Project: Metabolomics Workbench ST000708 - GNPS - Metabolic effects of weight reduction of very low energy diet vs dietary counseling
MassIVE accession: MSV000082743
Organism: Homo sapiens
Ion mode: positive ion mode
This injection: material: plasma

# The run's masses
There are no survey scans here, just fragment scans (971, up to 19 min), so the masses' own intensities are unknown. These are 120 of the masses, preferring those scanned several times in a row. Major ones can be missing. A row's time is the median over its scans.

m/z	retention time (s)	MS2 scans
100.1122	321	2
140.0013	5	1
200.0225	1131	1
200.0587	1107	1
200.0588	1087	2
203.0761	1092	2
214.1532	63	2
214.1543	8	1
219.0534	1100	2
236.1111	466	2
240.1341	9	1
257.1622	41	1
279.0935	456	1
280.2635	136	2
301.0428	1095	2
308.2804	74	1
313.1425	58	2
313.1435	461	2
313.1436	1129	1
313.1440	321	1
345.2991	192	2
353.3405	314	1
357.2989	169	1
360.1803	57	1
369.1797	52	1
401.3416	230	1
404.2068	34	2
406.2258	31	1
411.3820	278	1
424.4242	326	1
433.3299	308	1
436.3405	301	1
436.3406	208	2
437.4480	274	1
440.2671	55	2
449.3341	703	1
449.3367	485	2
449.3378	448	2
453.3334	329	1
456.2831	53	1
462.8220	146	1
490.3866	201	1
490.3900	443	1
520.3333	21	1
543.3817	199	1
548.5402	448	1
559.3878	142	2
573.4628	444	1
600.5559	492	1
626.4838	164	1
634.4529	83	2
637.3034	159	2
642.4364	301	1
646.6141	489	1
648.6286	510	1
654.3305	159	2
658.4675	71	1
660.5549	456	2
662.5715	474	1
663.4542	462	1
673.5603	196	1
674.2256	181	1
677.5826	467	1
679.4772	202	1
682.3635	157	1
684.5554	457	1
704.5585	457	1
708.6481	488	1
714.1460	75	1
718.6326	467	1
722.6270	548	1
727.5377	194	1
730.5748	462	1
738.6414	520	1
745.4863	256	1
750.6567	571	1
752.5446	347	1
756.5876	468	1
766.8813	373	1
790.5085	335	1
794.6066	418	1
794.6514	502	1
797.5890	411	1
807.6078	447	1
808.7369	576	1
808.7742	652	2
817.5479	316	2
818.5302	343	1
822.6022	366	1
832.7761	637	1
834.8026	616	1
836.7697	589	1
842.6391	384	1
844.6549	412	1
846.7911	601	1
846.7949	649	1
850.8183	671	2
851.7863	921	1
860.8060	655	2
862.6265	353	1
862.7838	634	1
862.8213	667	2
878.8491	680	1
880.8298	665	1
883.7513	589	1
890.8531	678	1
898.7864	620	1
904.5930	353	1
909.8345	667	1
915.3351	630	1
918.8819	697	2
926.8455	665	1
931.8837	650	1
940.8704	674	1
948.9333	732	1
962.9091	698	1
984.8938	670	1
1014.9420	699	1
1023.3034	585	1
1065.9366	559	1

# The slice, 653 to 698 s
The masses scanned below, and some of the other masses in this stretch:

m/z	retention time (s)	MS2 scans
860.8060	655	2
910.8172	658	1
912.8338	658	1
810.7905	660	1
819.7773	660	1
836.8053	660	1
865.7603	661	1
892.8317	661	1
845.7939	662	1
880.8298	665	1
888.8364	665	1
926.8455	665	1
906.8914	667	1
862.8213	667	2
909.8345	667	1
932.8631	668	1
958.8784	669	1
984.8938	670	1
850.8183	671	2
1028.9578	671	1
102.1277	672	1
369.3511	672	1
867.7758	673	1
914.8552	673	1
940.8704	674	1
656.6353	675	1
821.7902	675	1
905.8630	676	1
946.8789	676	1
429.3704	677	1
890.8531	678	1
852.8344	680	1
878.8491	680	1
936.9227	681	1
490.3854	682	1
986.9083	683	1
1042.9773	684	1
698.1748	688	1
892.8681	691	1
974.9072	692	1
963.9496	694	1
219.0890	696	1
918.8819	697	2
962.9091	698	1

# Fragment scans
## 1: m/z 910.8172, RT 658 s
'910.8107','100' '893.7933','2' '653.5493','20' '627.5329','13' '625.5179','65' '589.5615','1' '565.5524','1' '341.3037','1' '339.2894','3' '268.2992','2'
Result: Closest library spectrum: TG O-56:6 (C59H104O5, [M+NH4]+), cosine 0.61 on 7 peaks; too weak to name it. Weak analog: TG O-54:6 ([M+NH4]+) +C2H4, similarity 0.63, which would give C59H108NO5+. No confident formula.

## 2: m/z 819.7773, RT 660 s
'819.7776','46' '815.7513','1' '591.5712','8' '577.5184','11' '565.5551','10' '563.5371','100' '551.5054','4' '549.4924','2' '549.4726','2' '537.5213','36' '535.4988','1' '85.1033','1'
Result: Likely formula C53H102O5 ([M+H]+, ion C53H103O5+). Class: Glycerolipids.
Peaks:
  819.7776: precursor
  591.5712: C39H75O3+
  577.5184: C37H69O4+
  565.5551: C37H73O3+
  563.5371: C37H71O3+
  551.5054: C35H67O4+
  537.5213: C35H69O3+

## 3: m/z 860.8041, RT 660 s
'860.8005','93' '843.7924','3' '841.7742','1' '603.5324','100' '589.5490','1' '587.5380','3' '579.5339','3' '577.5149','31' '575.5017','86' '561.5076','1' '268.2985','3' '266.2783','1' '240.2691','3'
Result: Likely formula C55H102O5 ([M+NH4]+, ion C55H106NO5+). Class: Glycerolipids.
Peaks:
  860.8005: precursor
  603.5324: C39H71O4+
  577.5149: C37H69O4+
  575.5017: C37H67O4+

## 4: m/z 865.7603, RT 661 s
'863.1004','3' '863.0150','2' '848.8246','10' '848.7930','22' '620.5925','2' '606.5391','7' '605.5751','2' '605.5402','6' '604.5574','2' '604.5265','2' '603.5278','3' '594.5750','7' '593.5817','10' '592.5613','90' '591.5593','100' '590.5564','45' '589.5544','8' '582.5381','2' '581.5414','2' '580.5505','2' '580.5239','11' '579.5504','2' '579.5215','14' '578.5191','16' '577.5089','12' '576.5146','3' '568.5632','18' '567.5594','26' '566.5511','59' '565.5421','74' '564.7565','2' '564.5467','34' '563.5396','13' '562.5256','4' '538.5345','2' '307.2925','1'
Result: The ion is C55H102NaO5+. This ion alone may not settle the call. Much of the strong signal is not assigned to this ion.

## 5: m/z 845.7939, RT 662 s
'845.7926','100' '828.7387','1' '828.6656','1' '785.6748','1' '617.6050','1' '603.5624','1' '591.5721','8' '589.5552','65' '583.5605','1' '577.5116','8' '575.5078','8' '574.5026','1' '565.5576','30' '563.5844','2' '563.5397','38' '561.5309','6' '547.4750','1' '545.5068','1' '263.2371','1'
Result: Best ion formula, uncertain: C55H105O5+.
Peaks:
  845.7926: precursor
  591.5721: C39H75O3+
  589.5552: C39H73O3+
  565.5576: C37H73O3+
  563.5397: C37H71O3+

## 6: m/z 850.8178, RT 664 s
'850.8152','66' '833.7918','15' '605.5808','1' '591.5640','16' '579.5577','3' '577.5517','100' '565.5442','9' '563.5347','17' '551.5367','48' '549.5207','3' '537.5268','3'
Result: Best ion formula, uncertain: C54H108NO5+.
Peaks:
  850.8152: precursor
  833.7918: C54H105O5+
  577.5517: C38H73O3+
  551.5367: C36H71O3+

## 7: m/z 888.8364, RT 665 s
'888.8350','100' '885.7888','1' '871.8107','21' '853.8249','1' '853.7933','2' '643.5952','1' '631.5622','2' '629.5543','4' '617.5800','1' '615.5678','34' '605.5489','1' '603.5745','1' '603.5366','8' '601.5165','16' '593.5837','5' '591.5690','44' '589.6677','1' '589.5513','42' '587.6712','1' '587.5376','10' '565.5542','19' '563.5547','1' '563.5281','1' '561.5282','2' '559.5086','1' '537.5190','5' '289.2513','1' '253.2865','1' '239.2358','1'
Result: Best ion formula, uncertain: C57H110NO5+.
Peaks:
  888.8350: precursor
  871.8107: C57H107O5+
  631.5622: C41H75O4+
  615.5678: C41H75O3+
  603.5366: C39H71O4+
  593.5837: C39H77O3+
  591.5690: C39H75O3+
  589.5513: C39H73O3+
  587.5376: C39H71O3+
  565.5542: C37H73O3+

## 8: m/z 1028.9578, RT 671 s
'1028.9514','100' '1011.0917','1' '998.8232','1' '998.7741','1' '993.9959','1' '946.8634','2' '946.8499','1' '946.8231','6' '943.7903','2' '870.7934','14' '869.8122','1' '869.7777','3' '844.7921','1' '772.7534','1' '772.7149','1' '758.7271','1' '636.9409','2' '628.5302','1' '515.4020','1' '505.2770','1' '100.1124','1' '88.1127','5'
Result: Best ion formula, uncertain: C66H126NO6+.
Peaks:
  1028.9514: precursor
  870.7934: C56H104NO5+
  869.7777: C56H103NO5+•
  772.7534: C51H98NO3+
  772.7149: C50H94NO4+
  758.7271: C46H96NO6+

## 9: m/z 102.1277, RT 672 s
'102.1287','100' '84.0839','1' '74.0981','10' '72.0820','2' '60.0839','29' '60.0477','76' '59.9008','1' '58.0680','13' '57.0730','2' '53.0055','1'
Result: Best ion formula, uncertain: C6H16N+. Much of the strong signal is not assigned to this ion.

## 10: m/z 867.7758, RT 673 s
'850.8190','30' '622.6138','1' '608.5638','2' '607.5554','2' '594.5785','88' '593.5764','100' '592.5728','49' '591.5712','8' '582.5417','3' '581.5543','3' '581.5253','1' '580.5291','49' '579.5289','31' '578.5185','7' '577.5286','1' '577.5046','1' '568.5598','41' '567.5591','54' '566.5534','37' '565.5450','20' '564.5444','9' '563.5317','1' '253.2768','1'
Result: The ion is C55H104NaO5+. This ion alone may not settle the call. Much of the strong signal is not assigned to this ion.

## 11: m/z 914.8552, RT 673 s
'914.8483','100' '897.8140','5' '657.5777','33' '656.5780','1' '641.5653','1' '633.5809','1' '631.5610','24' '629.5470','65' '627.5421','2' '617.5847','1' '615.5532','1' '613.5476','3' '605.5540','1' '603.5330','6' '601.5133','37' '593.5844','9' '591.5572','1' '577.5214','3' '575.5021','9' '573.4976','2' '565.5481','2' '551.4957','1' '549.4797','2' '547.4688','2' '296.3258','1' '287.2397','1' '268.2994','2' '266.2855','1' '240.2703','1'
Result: Best ion formula, uncertain: C59H112NO5+.
Peaks:
  914.8483: precursor
  657.5777: C43H77O4+
  629.5470: C41H73O4+
  603.5330: C39H71O4+
  593.5844: C39H77O3+
  577.5214: C37H69O4+
  575.5021: C37H67O4+

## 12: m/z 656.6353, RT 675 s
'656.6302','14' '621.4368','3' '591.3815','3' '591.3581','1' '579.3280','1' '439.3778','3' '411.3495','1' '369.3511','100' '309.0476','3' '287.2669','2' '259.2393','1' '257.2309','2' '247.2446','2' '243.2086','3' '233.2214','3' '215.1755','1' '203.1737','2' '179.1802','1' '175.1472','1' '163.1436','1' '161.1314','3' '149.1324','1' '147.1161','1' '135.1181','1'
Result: cholesteryl ester; CE 17:0; C44H78O2; [M+NH4]+.
Peaks:
  656.6302: precursor
  369.3511: C27H45+

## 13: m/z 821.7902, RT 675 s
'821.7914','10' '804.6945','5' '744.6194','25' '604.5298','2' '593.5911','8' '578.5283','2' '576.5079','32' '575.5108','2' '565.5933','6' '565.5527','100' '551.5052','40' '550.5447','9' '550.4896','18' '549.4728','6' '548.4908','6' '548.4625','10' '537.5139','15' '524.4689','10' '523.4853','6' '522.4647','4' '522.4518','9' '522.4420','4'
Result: Best ion formula, uncertain: C53H105O5+.
Peaks:
  821.7914: precursor
  565.5933: C38H77O2+
  565.5527: C37H73O3+
  551.5052: C35H67O4+

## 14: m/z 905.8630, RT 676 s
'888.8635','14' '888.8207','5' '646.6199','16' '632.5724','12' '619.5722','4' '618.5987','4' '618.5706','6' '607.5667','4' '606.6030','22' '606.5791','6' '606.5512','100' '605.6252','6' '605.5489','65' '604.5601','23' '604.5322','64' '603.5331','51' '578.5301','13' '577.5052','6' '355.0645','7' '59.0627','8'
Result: Best ion formula, uncertain: C57H113N2O5+. This ion alone may not settle the call.

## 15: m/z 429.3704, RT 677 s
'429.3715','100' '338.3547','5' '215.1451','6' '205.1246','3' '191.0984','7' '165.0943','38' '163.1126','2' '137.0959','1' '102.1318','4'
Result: The ion is C29H49O2+. A better scan would help confirm this.

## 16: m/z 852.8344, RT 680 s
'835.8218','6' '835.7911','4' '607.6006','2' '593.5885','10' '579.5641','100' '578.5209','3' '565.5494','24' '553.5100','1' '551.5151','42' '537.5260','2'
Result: Best ion formula, uncertain: C54H110NO5+. A better scan would help confirm this.

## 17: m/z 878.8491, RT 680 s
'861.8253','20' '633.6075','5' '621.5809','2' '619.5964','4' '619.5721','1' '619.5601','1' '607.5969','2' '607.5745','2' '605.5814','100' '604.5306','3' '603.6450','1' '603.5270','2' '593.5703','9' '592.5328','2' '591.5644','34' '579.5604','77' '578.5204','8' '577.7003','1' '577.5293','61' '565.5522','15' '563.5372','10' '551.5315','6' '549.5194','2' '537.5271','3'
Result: Best ion formula, uncertain: C56H112NO5+. A better scan would help confirm this.

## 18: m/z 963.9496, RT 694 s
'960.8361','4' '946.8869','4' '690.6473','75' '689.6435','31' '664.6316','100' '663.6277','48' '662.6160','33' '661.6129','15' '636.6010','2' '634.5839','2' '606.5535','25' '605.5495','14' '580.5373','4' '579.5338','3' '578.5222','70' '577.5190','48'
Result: Best ion formula, uncertain: C62H124NO5+. What was isolated is the M+1 isotope of that ion.

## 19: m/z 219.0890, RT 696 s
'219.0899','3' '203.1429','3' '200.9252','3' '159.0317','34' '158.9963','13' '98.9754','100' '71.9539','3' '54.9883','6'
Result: Reads as metal adduct ion.

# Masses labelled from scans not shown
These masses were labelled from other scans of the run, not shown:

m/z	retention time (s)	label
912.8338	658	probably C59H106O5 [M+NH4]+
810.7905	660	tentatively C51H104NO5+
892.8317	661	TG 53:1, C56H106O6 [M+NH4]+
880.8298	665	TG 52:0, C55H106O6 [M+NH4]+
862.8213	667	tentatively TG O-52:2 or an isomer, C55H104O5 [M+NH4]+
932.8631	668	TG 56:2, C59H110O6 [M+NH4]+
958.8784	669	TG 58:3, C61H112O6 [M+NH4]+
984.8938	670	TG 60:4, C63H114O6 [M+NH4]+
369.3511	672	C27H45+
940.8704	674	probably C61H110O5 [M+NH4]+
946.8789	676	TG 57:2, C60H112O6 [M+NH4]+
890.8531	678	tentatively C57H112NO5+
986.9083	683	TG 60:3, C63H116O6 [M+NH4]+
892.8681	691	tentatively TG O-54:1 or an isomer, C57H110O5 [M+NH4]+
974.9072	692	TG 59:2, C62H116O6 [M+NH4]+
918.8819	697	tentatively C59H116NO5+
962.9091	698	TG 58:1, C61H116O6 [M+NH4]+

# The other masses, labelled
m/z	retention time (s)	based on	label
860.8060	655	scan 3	probably C55H102O5 [M+NH4]+
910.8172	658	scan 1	unknown
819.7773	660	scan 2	probably C53H102O5 [M+H]+
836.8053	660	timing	probably [M+NH4]+ of the molecule that gives 819.7773 (C53H102O5)
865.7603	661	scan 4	probably C55H102NaO5+ (the spectrum may be mixed)
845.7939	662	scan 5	tentatively C55H105O5+
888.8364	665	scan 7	tentatively C57H110NO5+
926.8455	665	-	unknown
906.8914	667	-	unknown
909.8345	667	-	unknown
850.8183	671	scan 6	tentatively C54H108NO5+
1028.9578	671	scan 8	tentatively C66H126NO6+
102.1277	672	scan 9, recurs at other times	tentatively C6H16N+ (the spectrum may be mixed) (perhaps background, or a peak's tail)
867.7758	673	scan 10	probably C55H104NaO5+ (the spectrum may be mixed)
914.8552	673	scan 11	tentatively C59H112NO5+
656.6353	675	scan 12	CE 17:0, C44H78O2 [M+NH4]+
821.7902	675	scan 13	tentatively C53H105O5+
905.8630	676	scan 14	tentatively C57H113N2O5+
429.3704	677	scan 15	probably C29H49O2+
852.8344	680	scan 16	tentatively C54H110NO5+
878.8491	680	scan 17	tentatively C56H112NO5+
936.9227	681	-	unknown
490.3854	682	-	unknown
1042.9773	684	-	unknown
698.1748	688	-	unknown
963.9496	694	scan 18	perhaps an isotope peak of C62H124NO5+
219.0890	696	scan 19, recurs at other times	probably a metal adduct ion (perhaps background, or a peak's tail)

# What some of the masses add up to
- At 660 s, 2 masses probably come from one molecule, C53H102O5: 819.7773 [M+H]+ and 836.8053 [M+NH4]+.